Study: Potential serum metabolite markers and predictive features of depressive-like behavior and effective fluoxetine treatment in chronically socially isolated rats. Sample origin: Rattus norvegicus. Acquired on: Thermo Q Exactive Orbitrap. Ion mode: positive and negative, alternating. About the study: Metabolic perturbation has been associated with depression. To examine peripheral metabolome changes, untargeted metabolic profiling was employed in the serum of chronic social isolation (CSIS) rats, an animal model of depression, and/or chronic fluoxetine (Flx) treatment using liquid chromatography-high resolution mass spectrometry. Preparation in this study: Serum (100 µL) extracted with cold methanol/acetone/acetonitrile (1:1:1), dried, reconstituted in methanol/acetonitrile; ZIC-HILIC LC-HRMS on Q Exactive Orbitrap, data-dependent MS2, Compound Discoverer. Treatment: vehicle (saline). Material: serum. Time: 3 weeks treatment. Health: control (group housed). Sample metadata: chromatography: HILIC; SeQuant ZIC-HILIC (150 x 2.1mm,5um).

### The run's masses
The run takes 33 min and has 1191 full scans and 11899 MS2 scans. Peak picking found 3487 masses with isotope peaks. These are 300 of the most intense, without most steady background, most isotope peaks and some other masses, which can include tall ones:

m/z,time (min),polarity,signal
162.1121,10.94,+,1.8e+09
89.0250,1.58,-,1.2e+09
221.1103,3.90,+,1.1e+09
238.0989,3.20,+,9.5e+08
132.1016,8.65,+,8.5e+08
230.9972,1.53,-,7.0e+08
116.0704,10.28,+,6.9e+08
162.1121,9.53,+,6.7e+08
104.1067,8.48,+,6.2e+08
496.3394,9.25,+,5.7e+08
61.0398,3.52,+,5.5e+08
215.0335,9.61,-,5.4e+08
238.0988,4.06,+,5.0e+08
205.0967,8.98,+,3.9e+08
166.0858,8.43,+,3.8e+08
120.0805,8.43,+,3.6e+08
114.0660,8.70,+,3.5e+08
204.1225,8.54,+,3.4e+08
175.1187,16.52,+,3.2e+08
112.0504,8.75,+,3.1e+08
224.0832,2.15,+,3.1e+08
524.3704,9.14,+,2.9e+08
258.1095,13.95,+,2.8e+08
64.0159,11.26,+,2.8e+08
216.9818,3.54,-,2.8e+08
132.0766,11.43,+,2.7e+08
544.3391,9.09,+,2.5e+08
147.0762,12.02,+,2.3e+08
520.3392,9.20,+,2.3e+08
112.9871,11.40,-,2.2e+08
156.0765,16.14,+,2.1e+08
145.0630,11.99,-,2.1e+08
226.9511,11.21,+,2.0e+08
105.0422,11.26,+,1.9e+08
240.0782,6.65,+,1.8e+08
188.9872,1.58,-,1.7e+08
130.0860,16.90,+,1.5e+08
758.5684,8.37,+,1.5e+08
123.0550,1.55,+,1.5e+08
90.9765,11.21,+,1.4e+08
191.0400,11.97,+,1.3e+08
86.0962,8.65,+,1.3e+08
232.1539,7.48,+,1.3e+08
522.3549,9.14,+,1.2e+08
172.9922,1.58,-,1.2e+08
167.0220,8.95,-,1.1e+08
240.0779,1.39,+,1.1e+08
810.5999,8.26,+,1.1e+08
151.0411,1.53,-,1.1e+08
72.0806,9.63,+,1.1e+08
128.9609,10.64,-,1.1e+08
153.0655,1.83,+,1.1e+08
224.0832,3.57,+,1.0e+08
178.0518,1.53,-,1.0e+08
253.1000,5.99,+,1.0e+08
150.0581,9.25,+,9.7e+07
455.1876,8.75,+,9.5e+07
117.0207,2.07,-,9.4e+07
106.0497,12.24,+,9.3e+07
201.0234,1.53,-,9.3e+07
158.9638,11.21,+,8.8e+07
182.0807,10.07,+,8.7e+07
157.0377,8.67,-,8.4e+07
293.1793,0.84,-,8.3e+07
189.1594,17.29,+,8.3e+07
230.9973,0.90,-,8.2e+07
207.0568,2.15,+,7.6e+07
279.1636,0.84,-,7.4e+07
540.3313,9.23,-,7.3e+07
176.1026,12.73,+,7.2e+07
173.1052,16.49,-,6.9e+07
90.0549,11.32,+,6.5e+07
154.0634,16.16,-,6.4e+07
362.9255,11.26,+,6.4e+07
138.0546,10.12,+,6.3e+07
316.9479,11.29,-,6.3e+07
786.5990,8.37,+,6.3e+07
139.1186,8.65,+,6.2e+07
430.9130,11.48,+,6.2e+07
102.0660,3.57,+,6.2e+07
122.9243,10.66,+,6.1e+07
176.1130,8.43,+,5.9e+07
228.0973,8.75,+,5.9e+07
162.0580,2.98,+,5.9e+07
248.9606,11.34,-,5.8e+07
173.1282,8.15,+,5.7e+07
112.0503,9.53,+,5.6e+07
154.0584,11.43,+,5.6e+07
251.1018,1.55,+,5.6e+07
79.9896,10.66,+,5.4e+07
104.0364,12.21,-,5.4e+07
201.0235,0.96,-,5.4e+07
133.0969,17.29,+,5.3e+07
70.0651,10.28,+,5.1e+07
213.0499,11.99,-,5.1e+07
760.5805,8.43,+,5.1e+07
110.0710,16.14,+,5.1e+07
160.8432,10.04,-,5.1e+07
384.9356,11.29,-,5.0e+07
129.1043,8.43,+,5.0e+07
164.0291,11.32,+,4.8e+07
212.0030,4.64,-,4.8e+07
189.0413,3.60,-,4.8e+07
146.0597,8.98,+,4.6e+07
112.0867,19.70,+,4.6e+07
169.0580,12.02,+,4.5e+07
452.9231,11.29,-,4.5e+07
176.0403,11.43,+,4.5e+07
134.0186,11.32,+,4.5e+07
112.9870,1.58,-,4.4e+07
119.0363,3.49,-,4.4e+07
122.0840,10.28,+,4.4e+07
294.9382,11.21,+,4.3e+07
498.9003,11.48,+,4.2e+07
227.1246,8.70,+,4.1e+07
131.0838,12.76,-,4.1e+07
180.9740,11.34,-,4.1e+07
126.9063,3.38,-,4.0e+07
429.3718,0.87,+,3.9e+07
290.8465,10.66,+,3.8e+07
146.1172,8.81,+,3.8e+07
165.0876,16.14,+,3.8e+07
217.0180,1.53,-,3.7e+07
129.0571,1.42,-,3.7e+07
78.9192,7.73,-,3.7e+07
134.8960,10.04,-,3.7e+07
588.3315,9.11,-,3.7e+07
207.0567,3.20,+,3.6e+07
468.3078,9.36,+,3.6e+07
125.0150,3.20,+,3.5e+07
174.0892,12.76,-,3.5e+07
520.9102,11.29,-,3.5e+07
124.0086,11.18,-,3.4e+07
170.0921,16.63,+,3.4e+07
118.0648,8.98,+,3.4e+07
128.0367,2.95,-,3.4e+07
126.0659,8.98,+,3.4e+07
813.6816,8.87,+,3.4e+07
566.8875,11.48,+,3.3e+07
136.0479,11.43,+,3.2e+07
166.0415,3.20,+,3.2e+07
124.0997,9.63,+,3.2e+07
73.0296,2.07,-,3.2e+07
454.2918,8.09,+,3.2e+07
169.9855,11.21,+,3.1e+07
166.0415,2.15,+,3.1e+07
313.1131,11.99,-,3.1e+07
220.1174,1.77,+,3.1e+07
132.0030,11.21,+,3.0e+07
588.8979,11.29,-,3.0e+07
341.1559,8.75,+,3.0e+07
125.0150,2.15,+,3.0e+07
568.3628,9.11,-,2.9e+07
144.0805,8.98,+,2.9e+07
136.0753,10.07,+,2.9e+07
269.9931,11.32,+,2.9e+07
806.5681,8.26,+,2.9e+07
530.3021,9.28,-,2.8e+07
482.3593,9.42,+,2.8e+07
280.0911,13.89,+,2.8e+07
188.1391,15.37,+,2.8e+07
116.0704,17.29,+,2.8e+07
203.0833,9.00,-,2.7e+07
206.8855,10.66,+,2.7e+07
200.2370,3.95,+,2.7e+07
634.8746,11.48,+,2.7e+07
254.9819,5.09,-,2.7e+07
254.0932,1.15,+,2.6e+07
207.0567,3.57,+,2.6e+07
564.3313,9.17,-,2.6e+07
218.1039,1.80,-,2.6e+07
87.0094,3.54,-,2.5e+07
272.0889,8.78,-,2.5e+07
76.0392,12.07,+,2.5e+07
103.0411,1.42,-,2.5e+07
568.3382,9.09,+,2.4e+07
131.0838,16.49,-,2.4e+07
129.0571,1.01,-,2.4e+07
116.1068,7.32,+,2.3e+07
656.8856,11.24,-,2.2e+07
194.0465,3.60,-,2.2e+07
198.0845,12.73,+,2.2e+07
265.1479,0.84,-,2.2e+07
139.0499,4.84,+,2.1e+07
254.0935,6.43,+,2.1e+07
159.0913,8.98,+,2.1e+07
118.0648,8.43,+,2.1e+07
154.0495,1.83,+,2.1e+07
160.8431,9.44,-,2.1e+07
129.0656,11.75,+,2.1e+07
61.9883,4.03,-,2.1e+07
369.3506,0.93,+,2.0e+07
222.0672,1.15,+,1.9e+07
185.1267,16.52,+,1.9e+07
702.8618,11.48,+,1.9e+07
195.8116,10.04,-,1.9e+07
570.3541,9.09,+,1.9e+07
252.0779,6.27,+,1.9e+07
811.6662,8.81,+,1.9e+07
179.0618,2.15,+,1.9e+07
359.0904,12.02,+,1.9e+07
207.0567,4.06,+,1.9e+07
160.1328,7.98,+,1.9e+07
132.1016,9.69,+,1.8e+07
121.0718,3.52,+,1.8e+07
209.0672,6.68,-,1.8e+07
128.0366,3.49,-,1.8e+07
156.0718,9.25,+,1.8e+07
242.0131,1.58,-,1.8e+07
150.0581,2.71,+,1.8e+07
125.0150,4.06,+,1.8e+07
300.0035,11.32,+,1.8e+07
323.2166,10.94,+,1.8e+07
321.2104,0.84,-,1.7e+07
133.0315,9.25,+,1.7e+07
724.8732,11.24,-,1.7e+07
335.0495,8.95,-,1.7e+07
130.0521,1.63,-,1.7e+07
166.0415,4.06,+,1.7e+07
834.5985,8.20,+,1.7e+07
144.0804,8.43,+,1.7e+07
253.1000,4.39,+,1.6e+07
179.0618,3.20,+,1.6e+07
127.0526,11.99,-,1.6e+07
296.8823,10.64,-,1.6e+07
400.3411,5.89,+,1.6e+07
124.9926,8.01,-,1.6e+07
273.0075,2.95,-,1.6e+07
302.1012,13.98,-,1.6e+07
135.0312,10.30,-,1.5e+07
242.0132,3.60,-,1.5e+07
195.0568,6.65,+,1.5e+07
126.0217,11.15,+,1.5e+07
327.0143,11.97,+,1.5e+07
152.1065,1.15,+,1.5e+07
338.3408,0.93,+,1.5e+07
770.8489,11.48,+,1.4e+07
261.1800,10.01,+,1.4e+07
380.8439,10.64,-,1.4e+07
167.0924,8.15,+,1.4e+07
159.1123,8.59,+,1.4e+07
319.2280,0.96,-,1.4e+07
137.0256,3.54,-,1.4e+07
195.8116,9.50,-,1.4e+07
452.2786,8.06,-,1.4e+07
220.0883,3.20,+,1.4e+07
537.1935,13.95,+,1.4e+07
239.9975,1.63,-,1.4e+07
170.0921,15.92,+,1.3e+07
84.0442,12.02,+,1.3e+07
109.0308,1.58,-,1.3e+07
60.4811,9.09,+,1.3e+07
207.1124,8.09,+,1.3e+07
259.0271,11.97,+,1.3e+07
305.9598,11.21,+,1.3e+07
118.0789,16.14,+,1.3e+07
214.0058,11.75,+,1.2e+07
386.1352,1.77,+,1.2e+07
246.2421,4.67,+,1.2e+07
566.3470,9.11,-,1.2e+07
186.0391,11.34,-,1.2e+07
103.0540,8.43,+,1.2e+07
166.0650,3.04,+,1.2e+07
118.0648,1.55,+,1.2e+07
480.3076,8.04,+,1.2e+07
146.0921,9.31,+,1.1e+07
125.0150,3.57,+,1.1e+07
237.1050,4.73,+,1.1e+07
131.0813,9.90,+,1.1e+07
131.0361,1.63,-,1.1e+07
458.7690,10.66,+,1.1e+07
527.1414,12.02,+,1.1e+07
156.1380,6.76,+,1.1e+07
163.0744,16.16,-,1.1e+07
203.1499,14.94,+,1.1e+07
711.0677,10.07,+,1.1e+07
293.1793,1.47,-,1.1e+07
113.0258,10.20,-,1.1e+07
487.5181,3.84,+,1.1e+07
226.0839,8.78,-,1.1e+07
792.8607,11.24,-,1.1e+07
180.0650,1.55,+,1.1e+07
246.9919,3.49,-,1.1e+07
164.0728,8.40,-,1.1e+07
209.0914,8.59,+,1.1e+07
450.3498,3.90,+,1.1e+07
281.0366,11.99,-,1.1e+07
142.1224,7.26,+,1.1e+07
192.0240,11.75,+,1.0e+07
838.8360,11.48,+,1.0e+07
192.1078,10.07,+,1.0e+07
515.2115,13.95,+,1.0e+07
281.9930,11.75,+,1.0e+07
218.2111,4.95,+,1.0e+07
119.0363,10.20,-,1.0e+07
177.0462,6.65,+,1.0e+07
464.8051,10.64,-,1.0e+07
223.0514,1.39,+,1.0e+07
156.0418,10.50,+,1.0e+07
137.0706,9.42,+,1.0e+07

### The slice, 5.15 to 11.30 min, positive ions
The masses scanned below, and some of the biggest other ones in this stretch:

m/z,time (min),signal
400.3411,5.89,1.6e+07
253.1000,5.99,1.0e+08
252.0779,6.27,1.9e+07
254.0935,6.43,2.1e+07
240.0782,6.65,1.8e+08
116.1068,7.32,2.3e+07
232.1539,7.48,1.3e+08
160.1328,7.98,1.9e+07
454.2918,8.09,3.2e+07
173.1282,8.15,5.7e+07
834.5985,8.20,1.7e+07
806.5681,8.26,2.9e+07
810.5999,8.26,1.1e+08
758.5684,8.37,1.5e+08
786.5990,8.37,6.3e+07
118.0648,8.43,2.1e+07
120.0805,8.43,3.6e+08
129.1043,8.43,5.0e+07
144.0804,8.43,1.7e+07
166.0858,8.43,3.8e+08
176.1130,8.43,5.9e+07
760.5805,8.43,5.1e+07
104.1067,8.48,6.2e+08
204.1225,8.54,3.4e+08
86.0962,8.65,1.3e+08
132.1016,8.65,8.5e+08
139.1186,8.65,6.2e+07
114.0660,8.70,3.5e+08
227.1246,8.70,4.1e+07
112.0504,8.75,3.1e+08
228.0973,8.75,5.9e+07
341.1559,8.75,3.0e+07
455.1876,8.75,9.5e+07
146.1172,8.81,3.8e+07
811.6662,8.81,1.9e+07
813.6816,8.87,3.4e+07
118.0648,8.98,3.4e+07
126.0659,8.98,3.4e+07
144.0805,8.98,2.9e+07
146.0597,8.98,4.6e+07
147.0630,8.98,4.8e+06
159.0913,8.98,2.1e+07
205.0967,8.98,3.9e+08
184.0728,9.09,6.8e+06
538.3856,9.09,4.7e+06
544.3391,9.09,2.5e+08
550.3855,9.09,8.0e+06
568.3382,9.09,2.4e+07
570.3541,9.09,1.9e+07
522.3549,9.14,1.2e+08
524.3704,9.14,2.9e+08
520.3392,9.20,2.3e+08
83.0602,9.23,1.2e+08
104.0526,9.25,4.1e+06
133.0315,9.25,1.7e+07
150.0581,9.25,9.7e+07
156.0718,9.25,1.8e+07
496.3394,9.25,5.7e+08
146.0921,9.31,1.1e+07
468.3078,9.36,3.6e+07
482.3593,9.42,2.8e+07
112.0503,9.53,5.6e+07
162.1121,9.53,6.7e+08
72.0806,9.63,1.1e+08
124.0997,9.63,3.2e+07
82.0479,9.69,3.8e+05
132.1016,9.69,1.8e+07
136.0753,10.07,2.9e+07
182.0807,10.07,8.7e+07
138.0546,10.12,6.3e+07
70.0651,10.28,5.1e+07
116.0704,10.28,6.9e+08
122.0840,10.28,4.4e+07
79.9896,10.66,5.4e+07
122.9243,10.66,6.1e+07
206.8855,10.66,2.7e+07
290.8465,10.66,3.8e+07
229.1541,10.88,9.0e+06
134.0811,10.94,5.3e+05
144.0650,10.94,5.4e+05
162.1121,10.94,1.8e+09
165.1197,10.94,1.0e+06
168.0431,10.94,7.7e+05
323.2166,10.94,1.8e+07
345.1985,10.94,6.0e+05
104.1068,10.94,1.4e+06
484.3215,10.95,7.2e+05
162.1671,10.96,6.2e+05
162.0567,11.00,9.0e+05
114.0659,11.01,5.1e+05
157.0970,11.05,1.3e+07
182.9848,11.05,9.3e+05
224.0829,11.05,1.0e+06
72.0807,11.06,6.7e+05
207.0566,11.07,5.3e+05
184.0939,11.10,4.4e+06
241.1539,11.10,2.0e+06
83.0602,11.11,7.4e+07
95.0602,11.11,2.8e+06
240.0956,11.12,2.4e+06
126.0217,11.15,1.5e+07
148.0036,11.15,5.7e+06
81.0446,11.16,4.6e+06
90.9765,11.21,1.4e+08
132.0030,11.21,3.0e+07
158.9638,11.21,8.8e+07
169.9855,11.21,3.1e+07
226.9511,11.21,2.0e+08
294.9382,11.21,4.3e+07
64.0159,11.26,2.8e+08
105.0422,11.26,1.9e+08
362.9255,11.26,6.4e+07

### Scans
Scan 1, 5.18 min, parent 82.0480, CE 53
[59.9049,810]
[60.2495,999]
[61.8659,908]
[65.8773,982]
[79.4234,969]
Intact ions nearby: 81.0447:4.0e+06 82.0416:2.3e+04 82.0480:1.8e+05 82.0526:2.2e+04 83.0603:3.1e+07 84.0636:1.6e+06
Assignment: Composition C4H5N2+; not identified further. What was isolated is the M+1 isotope of that ion.

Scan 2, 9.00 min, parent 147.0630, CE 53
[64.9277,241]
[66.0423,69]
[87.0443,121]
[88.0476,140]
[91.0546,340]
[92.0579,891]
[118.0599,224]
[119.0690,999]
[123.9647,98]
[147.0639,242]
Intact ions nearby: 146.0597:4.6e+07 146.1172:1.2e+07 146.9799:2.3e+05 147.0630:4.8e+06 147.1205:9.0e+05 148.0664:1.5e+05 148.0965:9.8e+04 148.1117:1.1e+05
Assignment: Composition C9H8NO+; not identified further. What was isolated is the M+1 isotope of that ion.

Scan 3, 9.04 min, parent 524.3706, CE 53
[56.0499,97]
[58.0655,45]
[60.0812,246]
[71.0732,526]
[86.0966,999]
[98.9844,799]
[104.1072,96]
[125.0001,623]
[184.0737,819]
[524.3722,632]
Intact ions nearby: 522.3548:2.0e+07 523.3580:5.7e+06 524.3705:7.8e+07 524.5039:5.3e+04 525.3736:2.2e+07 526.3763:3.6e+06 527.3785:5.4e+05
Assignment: Fragments are those of a lysophosphatidylcholine. Mass fits LPC 18:0, C26H54NO7P, as [M+H]+.
Peaks:
  56.0499 C3H6N+
  58.0655 C3H8N+
  60.0812 C3H10N+
  86.0966 C5H12N+
  98.9844 H4O4P+
  104.1072 C5H14NO+
  125.0001 C2H6O4P+
  184.0737 C5H15NO4P+
  524.3722 C26H55NO7P+ precursor

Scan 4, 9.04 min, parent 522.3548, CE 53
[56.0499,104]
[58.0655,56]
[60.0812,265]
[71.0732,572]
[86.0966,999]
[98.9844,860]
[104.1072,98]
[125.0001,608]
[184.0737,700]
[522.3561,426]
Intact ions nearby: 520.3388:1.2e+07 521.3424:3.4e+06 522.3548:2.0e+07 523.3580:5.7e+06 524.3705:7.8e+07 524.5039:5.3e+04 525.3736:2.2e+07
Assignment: lysophosphatidylcholine; LPC 18:1; C26H52NO7P; [M+H]+.
Peaks:
  56.0499 C3H6N+
  58.0655 C3H8N+
  60.0812 C3H10N+
  86.0966 C5H12N+
  98.9844 H4O4P+
  104.1072 C5H14NO+
  125.0001 C2H6O4P+
  184.0737 C5H15NO4P+
  522.3561 C26H53NO7P+ precursor

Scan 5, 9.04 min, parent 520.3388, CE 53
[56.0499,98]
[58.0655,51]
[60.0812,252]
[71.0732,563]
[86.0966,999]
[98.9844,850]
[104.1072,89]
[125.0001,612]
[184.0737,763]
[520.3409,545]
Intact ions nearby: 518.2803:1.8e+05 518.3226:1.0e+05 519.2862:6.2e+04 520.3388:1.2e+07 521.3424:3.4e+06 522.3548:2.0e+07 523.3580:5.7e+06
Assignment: Lipid: LPC 18:2 (C26H50NO7P, [M+H]+).
Peaks:
  56.0499 C3H6N+
  58.0655 C3H8N+
  60.0812 C3H10N+
  86.0966 C5H12N+
  98.9844 H4O4P+
  104.1072 C5H14NO+
  125.0001 C2H6O4P+
  184.0737 C5H15NO4P+
  520.3409 C26H51NO7P+ precursor

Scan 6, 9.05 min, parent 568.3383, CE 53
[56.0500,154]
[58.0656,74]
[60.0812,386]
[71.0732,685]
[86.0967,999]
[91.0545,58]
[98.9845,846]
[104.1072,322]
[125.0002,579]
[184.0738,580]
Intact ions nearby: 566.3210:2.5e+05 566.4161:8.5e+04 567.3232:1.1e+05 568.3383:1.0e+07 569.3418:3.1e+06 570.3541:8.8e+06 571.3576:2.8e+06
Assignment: [M+H]+ of LPC 22:6, C30H50NO7P (rule-based lipid annotation). The chain is known only by its carbons and double bonds.
Peaks:
  56.0500 C3H6N+
  58.0656 C3H8N+
  60.0812 C3H10N+
  86.0967 C5H12N+
  91.0545 C7H7+
  98.9845 H4O4P+
  104.1072 C5H14NO+
  125.0002 C2H6O4P+
  184.0738 C5H15NO4P+

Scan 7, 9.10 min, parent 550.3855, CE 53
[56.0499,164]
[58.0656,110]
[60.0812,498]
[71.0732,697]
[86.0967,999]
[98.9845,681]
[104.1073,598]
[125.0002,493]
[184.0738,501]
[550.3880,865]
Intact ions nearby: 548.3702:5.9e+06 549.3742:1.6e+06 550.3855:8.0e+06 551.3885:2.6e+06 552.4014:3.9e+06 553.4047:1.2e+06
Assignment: [M+H]+ of LPC 20:1, C28H56NO7P (rule-based lipid annotation).
Peaks:
  56.0499 C3H6N+
  58.0656 C3H8N+
  60.0812 C3H10N+
  86.0967 C5H12N+
  98.9845 H4O4P+
  104.1073 C5H14NO+
  125.0002 C2H6O4P+
  184.0738 C5H15NO4P+
  550.3880 C28H57NO7P+ precursor

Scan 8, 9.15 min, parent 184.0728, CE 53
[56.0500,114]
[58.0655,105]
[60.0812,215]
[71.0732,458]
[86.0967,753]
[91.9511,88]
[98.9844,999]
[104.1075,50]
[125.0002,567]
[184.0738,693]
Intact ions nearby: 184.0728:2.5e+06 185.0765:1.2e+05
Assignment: Composition C5H15NO4P+; not identified further. May be an in-source fragment.
Peaks:
  56.0500 C3H6N+
  58.0655 C3H8N+
  60.0812 C3H10N+
  86.0967 C5H12N+ (loss of H3PO4)
  98.9844 H4O4P+ (loss of C5H11N)
  104.1075 C5H14NO+ (loss of HPO3)
  125.0002 C2H6O4P+ (loss of C3H9N)
  184.0738 C5H15NO4P+ precursor

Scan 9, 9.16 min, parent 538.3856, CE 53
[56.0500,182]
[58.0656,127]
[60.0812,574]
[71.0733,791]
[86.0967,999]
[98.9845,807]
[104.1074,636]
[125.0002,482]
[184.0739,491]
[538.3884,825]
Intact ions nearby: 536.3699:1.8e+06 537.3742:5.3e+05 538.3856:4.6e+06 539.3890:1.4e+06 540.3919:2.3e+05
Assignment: [M+H]+ of LPC 19:0, C27H56NO7P (rule-based lipid annotation). The spectrum gives chain length, not branching or attachment site.
Peaks:
  56.0500 C3H6N+
  58.0656 C3H8N+
  60.0812 C3H10N+
  86.0967 C5H12N+
  98.9845 H4O4P+
  104.1074 C5H14NO+
  125.0002 C2H6O4P+
  184.0739 C5H15NO4P+
  538.3884 C27H57NO7P+ precursor

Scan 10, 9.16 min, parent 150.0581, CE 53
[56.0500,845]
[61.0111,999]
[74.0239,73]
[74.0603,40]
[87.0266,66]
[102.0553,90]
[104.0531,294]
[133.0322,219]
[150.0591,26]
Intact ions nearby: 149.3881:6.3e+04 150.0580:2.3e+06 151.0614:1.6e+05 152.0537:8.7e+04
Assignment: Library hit: Methionine; C5H11NO2S; [M+H]+; C(CC(N)C(=O)O)SC. (Carboxylic acids and derivatives).
Peaks:
  56.0500 C3H6N+ (loss of C2H6O2S)
  61.0111 C2H5S+ (loss of C3H7NO2)
  74.0239 C2H4NO2+ (loss of C3H8S)
  74.0603 C3H8NO+ (loss of C2H4OS)
  87.0266 C4H7S+ (loss of CH5NO2)
  102.0553 C4H8NO2+ (loss of CH4S)
  104.0531 C4H10NS+ (loss of CH2O2)
  133.0322 C5H9O2S+ (loss of NH3)
  150.0591 C5H12NO2S+ precursor

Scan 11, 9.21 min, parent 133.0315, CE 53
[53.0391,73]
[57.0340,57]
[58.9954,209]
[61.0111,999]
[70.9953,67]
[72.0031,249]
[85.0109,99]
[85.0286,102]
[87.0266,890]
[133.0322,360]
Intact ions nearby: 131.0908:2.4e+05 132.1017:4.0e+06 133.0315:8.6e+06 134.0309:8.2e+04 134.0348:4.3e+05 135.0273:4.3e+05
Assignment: Elutes with scan 10, and the two masses fit one molecule, C5H11NO2S, as [M+H]+ there and [M+H-NH3]+ here. So this ion is probably C5H9O2S+.
Peaks:
  53.0391 C4H5+ (loss of CH4O2S)
  57.0340 C3H5O+ (loss of C2H4OS)
  58.9954 C2H3S+ (loss of C3H6O2)
  61.0111 C2H5S+ (loss of C3H4O2)
  70.9953 C3H3S+ (loss of C2H6O2)
  85.0109 C4H5S+ (loss of CH4O2)
  85.0286 C4H5O2+ (loss of CH4S)
  87.0266 C4H7S+ (loss of CH2O2)
  133.0322 C5H9O2S+ precursor

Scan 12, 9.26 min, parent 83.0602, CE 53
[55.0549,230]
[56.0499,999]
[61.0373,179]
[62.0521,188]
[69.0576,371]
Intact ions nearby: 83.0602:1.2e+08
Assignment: C4H7N2+; most likely C4H6N2 as [M+H]+. No structure assigned.
Ranked candidates for C4H6N2 [M+H]+:
  Fomepizole, Cc1cn[nH]c1 0.33
  4-methylimidazole, Cc1cnc[nH]1 0.09
  1-Methylimidazole, Cn1ccnc1 0.08
  2-Methylimidazole, Cc1ncc[nH]1 0.07
  other 0.43
Peaks:
  56.0499 C3H6N+ (loss of HCN)

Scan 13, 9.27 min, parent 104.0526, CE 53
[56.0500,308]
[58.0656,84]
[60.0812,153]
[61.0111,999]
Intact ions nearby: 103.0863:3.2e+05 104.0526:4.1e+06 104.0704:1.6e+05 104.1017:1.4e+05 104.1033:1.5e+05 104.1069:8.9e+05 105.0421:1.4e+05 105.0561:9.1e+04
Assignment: Comes out with scan 10, whose fragments include this mass, so it may be a piece formed before the scan. Going by this scan only: C4H10NS+; most likely C4H9NS as [M+H]+. No structure assigned.
Ranked candidates for C4H9NS [M+H]+:
  CSCCC=N (in silico) 0.17
  1-(methylsulfanylmethyl)aziridine, CSCN1CC1 0.10
  N-(methylsulfanylmethyl)ethenamine, C=CNCSC 0.05
  other 0.68
Peaks:
  56.0500 C3H6N+ (loss of CH4S)
  58.0656 C3H8N+ (loss of CH2S)
  60.0812 C3H10N+ (loss of CS)
  61.0111 C2H5S+ (loss of C2H5N)

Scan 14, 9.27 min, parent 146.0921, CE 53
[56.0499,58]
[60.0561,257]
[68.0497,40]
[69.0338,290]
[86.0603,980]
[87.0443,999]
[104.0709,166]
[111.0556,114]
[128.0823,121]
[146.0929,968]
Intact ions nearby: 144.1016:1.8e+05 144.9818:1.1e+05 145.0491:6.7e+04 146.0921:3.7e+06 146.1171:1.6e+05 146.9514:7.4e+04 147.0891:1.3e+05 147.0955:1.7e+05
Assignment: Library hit: 4-guanidinobutanoic acid; C5H11N3O2; [M+H]+; OC(=O)CCCNC(=N)N.
Peaks:
  56.0499 C3H6N+ (loss of C2H6N2O2)
  68.0497 C4H6N+ (loss of CH6N2O2)
  69.0338 C4H5O+ (loss of CH7N3O)
  86.0603 C4H8NO+ (loss of CH4N2O)
  87.0443 C4H7O2+ from *CCCC(=O)O
  104.0709 C4H10NO2+ (loss of CH2N2)
  111.0556 C5H7N2O+ (loss of H2O + NH3)
  128.0823 C5H10N3O+ (loss of H2O)
  146.0929 C5H12N3O2+ precursor

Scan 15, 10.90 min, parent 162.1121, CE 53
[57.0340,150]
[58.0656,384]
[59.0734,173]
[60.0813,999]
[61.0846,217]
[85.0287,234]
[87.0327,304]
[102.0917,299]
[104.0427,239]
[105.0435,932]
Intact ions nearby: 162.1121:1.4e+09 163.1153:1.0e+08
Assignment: Composition C7H16NO3+; not identified further. Class: Organonitrogen compounds.
Peaks:
  57.0340 C3H5O+
  58.0656 C3H8N+
  60.0813 C3H10N+
  85.0287 C4H5O2+
  102.0917 C5H12NO+ (loss of C2H4O2)

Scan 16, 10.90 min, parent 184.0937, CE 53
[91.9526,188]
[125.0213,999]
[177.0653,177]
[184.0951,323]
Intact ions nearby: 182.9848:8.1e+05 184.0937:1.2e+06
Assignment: C7H15NNaO3+; most likely C7H15NO3 as [M+Na]+. No structure assigned. Class: Organonitrogen compounds. This ion alone may not settle the call.
Peaks:
  125.0213 C4H6NaO3+ (loss of C3H9N)
  184.0951 C7H15NNaO3+ precursor

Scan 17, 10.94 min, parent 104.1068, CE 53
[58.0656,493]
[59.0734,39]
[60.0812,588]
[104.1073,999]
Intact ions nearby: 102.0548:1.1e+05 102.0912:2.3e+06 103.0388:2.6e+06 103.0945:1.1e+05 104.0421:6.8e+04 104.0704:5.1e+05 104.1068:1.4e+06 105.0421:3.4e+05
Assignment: [M]+ of C5H14NO; a weak lead is Choline, C[N+](C)(C)CCO or something close to it. Class: Organonitrogen compounds.
Ranked candidates for C5H14NO [M]+:
  Choline, C[N+](C)(C)CCO 0.46
  other 0.54
Peaks:
  58.0656 C3H8N+ (loss of C2H6O)
  60.0812 C3H10N+ (loss of C2H4O)
  104.1073 C5H14NO+ precursor

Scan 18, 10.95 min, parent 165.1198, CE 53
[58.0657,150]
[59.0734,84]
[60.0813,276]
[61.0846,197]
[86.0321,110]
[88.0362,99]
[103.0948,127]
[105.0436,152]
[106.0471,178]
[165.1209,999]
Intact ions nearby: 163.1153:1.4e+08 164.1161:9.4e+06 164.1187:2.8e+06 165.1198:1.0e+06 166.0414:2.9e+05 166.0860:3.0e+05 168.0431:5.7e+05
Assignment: Mass differences fit C3H9N to 106.0471.

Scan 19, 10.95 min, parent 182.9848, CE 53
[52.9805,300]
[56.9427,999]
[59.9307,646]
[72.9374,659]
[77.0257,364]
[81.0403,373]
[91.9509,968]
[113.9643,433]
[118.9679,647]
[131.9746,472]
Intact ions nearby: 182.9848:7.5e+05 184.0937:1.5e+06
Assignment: Reads as inorganic or metal-containing ion.

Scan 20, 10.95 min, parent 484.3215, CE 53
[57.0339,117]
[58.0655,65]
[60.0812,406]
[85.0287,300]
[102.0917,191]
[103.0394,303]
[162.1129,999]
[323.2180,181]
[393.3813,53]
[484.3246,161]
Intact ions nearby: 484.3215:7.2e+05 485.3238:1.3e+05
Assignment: Unknown.

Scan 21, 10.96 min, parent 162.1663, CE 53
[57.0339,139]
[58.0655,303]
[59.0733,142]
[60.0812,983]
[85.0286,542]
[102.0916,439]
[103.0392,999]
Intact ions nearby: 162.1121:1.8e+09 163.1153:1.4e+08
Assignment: Unknown. The spectrum may be mixed.

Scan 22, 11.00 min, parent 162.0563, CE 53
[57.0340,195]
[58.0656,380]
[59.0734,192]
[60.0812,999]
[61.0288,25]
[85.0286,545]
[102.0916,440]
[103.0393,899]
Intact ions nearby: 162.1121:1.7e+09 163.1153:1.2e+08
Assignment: Not annotated. The spectrum may be mixed.

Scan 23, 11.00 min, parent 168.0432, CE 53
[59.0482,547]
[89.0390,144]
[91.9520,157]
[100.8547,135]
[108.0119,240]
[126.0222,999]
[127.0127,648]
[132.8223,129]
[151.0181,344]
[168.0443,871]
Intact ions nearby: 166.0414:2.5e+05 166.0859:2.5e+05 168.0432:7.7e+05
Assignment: Ion formula probably C3H10N3O3S+. The call may need more than this one scan.
Peaks:
  108.0119 C2H6NO2S+ (loss of CH4N2O)
  126.0222 C2H8NO3S+ (loss of CH2N2)
  151.0181 C3H7N2O3S+ (loss of NH3)
  168.0443 C3H10N3O3S+ precursor

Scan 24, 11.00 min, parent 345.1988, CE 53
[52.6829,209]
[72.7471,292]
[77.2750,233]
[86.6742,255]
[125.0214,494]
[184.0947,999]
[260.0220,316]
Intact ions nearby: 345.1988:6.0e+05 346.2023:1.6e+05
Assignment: Appears at about the same time as scan 15, and the two masses fit one molecule, C7H15NO3, as [M+H]+ there and [2M+Na]+ here. The ion is then C14H30N2NaO6+.
Peaks:
  125.0214 C4H6NaO3+
  184.0947 C7H15NNaO3+

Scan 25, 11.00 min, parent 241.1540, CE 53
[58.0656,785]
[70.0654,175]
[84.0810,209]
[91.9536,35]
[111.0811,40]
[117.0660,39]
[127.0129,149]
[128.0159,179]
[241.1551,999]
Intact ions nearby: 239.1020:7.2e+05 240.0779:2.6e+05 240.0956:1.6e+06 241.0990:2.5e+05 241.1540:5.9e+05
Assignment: Composition C12H21N2O3+; not identified further. Class: Carboxylic acids and derivatives. This scan alone may not settle the call.
Ranked candidates for C12H21N2O3 [M]+:
  N,N-dimethyl-prolyl-proline, C[N+]1(C)CCCC1C(=O)N1CCCC1C(=O)O 0.29
  other 0.71
Peaks:
  58.0656 C3H8N+
  70.0654 C4H8N+
  84.0810 C5H10N+
  111.0811 C7H11O+
  117.0660 C4H9N2O2+
  241.1551 C12H21N2O3+ precursor

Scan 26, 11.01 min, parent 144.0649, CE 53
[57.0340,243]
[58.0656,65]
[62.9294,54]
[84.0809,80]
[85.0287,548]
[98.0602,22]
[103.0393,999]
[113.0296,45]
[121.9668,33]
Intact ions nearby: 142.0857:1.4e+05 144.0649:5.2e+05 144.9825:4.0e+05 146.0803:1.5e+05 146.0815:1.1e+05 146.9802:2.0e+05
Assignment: Formula candidates: C6H10NO3+, score 0.82. Under C6H10NO3+: peaks explained: 103.0393 C4H7O3+, 85.0287 C4H5O2+, 58.0656 C3H8N+, 57.0340 C3H5O+.

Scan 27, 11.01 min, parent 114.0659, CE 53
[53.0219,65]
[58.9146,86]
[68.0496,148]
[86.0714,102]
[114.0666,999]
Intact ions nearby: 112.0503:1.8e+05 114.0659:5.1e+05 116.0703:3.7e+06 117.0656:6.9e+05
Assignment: Composition C4H8N3O+; not identified further.

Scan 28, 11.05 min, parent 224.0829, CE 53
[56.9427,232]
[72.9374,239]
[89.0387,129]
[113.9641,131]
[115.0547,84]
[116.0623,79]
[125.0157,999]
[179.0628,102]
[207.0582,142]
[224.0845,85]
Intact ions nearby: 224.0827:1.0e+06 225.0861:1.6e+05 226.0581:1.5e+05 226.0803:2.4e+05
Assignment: Composition C12H15ClNO+; not identified further. Class: Benzene and substituted derivatives.
Peaks:
  89.0387 C7H5+
  115.0547 C9H7+
  125.0157 C7H6Cl+ (loss of C5H9NO)
  179.0628 C11H12Cl+ (loss of CH3NO)
  207.0582 C12H12ClO+ (loss of NH3)
  224.0845 C12H15ClNO+ precursor

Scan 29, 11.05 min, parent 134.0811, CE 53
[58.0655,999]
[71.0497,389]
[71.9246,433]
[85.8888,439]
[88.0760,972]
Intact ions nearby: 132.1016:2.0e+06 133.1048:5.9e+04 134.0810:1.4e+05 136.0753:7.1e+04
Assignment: C5H12NO3+; most likely C5H11NO3 as [M+H]+. No structure assigned.
Ranked candidates for C5H11NO3 [M+H]+:
  O-methyl-threonine, COC(C)C(N)C(=O)O 0.35
  3-(ethylamino)-2-hydroxypropanoic acid, CCNCC(O)C(=O)O 0.05
  3-amino-2-hydroxy-3-methylbutanoic acid, CC(C)(N)C(O)C(=O)O 0.05
  other 0.55
Peaks:
  58.0655 C3H8N+ (loss of C2H4O3)
  71.0497 C4H7O+ (loss of CH5NO2)
  88.0760 C4H10NO+ (loss of CH2O2)

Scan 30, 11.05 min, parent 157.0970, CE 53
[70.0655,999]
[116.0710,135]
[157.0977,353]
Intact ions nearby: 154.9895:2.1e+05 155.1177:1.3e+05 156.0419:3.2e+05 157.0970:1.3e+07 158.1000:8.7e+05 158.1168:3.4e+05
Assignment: C7H13N2O2+; most likely C7H12N2O2 as [M+H]+. No structure assigned.
Peaks:
  70.0655 C4H8N+ (loss of C3H5NO2)
  116.0710 C5H10NO2+ (loss of C2H3N)
  157.0977 C7H13N2O2+ precursor

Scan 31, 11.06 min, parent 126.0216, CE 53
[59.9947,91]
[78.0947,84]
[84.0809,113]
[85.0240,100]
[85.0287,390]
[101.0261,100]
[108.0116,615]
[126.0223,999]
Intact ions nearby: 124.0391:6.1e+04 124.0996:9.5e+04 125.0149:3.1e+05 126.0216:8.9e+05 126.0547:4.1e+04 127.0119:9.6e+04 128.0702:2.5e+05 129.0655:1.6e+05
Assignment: Composition C2H8NO3S+; not identified further. This scan alone may not settle the call.

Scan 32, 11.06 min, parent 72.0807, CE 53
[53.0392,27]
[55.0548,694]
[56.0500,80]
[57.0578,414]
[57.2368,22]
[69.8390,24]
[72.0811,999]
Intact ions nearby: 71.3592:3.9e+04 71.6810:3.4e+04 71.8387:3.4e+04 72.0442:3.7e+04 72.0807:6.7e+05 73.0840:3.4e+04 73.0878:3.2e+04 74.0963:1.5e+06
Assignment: C4H10N+; most likely C4H9N as [M+H]+. No structure assigned.
Ranked candidates:
  Pyrrolidine, C1CCNC1 as [M+H]+ 0.24
  1-amino-2-methylpropan-2-ol, CC(C)(O)CN as [M+H-H2O]+ 0.05
  other 0.71
Peaks:
  55.0548 C4H7+ (loss of NH3)
  56.0500 C3H6N+ (loss of CH4)
  72.0811 C4H10N+ precursor

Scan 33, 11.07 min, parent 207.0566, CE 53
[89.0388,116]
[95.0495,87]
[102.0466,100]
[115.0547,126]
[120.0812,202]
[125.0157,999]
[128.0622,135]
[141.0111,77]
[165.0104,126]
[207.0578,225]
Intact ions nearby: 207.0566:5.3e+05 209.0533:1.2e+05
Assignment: Mass differences fit C3H6 to 165.0104. Formula candidates: C12H12ClO+, score 0.78; C11H12O2P+, score 0.13. Under C12H12ClO+: fragments: 165.0104 C9H6ClO+, 141.0111 C7H6ClO+, 125.0157 C7H6Cl+, 115.0547 C9H7+, 95.0495 C6H7O+, 89.0388 C7H5+.

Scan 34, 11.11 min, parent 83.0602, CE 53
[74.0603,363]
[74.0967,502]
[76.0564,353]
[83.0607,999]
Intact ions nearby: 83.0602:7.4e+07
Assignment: Ion formula probably C4H7N2+. Some main peaks are unassigned, so the spectrum may be mixed.

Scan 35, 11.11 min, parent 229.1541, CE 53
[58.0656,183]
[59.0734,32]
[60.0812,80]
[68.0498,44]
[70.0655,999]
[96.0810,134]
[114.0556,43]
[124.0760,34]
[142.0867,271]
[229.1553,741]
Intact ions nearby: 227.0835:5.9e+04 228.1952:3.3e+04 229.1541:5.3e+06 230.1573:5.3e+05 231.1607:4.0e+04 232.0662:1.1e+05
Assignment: Composition C11H21N2O3+; not identified further. Class: Carboxylic acids and derivatives.
Peaks:
  58.0656 C3H8N+
  60.0812 C3H10N+
  68.0498 C4H6N+
  70.0655 C4H8N+
  96.0810 C6H10N+
  114.0556 C5H8NO2+
  142.0867 C7H12NO2+ (loss of C4H9NO)
  229.1553 C11H21N2O3+ precursor

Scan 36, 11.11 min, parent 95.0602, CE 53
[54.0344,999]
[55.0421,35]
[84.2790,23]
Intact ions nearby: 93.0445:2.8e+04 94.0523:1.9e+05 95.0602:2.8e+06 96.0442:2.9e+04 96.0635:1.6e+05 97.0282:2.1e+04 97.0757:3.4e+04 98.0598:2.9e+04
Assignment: Composition C5H7N2+; not identified further.
Peaks:
  54.0344 C3H4N+ (loss of C2H3N)

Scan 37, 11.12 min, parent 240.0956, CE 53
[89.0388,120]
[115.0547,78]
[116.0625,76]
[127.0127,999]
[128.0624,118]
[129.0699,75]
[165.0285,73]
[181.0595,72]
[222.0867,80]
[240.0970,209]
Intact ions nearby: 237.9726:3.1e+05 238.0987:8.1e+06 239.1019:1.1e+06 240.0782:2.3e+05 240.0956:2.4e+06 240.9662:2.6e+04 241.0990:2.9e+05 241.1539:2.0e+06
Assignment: Composition C13H17ClNO+; not identified further. What was isolated is the M+2 isotope of that ion.

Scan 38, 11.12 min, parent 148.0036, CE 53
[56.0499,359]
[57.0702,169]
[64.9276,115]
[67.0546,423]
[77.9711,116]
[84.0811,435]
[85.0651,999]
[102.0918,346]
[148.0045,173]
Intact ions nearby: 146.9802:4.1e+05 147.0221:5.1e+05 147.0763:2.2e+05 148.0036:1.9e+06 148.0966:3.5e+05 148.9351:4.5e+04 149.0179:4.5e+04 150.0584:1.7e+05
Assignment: Composition C2H7NNaO3S+; not identified further. This ion alone may not settle the call. Some main peaks are unassigned, so the spectrum may be mixed.

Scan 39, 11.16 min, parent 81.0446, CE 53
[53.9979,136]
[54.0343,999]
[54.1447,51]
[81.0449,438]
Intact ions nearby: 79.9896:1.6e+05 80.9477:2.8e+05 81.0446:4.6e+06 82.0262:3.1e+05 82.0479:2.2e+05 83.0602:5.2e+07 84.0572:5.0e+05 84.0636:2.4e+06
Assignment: C4H5N2+; most likely C4H4N2 as [M+H]+. No structure assigned.
Ranked candidates for C4H4N2 [M+H]+:
  Pyrimidine, c1cncnc1 0.29
  Pyridazine, c1ccnnc1 0.07
  Pyrazine, c1cnccn1 0.07
  other 0.57
Peaks:
  54.0343 C3H4N+ (loss of HCN)
  81.0449 C4H5N2+ precursor

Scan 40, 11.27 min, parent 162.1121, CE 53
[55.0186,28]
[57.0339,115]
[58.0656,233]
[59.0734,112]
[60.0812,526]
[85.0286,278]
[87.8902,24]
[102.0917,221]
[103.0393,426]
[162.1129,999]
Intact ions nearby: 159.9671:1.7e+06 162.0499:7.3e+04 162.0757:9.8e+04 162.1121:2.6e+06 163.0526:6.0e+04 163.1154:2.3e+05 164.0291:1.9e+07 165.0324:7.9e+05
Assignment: Composition C7H16NO3+; not identified further.
Peaks:
  55.0186 C3H3O+
  57.0339 C3H5O+
  58.0656 C3H8N+
  60.0812 C3H10N+
  85.0286 C4H5O2+
  102.0917 C5H12NO+ (loss of C2H4O2)
  103.0393 C4H7O3+ (loss of C3H9N)
  162.1129 C7H16NO3+ precursor

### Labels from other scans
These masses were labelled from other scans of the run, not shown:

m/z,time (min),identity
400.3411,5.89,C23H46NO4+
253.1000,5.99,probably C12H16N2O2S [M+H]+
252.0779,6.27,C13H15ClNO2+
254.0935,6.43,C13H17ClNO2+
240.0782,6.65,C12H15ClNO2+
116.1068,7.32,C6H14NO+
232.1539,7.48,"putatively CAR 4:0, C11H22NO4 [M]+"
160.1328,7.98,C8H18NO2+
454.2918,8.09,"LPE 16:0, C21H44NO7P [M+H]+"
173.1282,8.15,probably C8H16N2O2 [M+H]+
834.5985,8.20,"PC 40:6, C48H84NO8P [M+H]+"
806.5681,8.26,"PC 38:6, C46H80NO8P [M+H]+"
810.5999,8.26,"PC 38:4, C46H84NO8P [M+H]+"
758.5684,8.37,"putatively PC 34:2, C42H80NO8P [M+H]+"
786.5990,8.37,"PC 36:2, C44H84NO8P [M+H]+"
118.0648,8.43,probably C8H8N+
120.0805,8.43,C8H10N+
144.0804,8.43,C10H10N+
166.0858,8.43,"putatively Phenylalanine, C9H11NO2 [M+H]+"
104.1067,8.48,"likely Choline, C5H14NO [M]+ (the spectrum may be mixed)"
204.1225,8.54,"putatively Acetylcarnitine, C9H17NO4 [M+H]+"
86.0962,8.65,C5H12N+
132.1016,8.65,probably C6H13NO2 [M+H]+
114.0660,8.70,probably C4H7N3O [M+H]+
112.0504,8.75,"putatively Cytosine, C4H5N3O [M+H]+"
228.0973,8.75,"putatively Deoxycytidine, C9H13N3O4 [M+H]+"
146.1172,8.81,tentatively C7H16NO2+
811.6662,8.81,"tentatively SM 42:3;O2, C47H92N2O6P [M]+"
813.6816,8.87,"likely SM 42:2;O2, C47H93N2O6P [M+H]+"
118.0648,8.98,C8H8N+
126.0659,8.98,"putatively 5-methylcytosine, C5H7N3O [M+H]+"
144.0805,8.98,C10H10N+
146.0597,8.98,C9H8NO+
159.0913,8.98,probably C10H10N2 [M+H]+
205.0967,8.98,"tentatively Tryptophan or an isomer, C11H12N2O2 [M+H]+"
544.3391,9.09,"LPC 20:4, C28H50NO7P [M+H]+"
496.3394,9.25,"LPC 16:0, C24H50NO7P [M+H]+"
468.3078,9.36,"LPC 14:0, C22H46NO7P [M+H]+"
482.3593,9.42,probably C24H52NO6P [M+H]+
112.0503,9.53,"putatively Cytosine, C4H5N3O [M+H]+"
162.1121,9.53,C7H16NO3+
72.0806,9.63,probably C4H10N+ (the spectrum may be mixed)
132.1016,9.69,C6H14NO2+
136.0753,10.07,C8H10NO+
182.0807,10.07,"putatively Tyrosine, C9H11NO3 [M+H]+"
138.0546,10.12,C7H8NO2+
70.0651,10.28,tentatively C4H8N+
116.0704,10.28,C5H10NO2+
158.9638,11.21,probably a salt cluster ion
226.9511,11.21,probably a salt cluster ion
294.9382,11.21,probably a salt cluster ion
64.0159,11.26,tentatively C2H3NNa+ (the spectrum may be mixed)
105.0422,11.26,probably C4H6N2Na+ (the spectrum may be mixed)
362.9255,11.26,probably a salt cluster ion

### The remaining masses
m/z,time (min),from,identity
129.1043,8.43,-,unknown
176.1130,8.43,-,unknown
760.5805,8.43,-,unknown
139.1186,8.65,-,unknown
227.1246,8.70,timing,probably [2M+H]+ of the molecule that gives 114.0660 (C4H7N3O)
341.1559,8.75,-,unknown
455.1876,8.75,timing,probably [2M+H]+ of the molecule that gives 228.0973 (putatively Deoxycytidine)
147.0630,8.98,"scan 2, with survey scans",probably an isotope peak of 146.0597
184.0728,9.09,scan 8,C5H15NO4P+
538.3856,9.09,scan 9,"LPC 19:0, C27H56NO7P [M+H]+"
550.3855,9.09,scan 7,"LPC 20:1, C28H56NO7P [M+H]+"
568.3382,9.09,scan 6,"LPC 22:6, C30H50NO7P [M+H]+"
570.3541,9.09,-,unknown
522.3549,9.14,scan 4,"LPC 18:1, C26H52NO7P [M+H]+"
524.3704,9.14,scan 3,"LPC 18:0, C26H54NO7P [M+H]+"
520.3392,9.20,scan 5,"LPC 18:2, C26H50NO7P [M+H]+"
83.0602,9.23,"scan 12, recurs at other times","probably C4H6N2 [M+H]+ (perhaps background, or a peak's tail)"
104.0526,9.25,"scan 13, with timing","C4H10NS+, probably an in-source fragment of the molecule that gives 150.0581 (putatively Methionine)"
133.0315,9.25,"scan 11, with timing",probably [M+H-NH3]+ of the molecule that gives 150.0581 (putatively Methionine)
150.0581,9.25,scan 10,"putatively Methionine, C5H11NO2S [M+H]+"
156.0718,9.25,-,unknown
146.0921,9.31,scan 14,"putatively 4-guanidinobutanoic acid, C5H11N3O2 [M+H]+"
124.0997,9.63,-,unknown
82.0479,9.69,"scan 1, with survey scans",probably an isotope peak of 80.0493
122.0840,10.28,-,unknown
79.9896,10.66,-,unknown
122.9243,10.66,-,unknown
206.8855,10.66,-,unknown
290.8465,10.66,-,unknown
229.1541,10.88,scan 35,C11H21N2O3+
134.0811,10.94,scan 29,probably C5H11NO3 [M+H]+
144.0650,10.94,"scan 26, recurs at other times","unknown (perhaps background, or a peak's tail)"
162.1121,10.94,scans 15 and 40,"C7H16NO3+, which with 323.2166 and 345.1985 fits [M+H]+ of C7H15NO3"
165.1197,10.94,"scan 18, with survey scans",probably an isotope peak of 162.1121
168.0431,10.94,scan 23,tentatively C3H10N3O3S+
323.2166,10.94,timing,probably [2M+H]+ of the molecule that gives 162.1121 (C7H15NO3)
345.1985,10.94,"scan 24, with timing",probably [2M+Na]+ of the molecule that gives 162.1121 (C7H15NO3)
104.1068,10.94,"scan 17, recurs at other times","tentatively Choline or an isomer, C5H14NO [M]+ (perhaps background, or a peak's tail)"
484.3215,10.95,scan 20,unknown
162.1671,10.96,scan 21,unknown
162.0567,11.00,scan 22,unknown
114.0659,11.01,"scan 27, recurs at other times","probably C4H8N3O+ (perhaps background, or a peak's tail)"
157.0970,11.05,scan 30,probably C7H12N2O2 [M+H]+
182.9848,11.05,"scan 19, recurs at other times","probably an inorganic or metal-containing ion (perhaps background, or a peak's tail)"
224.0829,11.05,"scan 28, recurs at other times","C12H15ClNO+ (perhaps background, or a peak's tail)"
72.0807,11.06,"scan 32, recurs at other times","probably C4H9N [M+H]+ (perhaps background, or a peak's tail)"
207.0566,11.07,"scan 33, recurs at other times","unknown (perhaps background, or a peak's tail)"
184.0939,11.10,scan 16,probably C7H15NO3 [M+Na]+
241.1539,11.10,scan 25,probably C12H21N2O3+
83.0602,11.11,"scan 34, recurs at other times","tentatively C4H7N2+ (the spectrum may be mixed) (perhaps background, or a peak's tail)"
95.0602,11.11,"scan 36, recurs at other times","C5H7N2+ (perhaps background, or a peak's tail)"
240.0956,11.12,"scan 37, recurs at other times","perhaps an isotope peak of C13H17ClNO+ (perhaps background, or a peak's tail)"
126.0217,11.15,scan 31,probably C2H8NO3S+
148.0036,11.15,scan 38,probably C2H7NNaO3S+ (the spectrum may be mixed)
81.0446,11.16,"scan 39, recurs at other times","probably C4H4N2 [M+H]+ (perhaps background, or a peak's tail)"
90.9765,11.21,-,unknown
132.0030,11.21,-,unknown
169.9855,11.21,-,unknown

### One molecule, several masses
- At 8.70 min, 2 masses probably come from one molecule, C4H7N3O: 114.0660 [M+H]+ and 227.1246 [2M+H]+.
- At 8.75 min, 2 masses probably come from one molecule, putatively Deoxycytidine (C9H13N3O4): 228.0973 [M+H]+ and 455.1876 [2M+H]+.
- At 9.25 min, 3 masses probably come from one molecule, putatively Methionine (C5H11NO2S): 150.0581 [M+H]+, 133.0315 [M+H-NH3]+ and 104.0526 fragment.
- At 10.94 min, 3 masses probably come from one molecule, C7H15NO3: 162.1121 [M+H]+, 323.2166 [2M+H]+ and 345.1985 [2M+Na]+.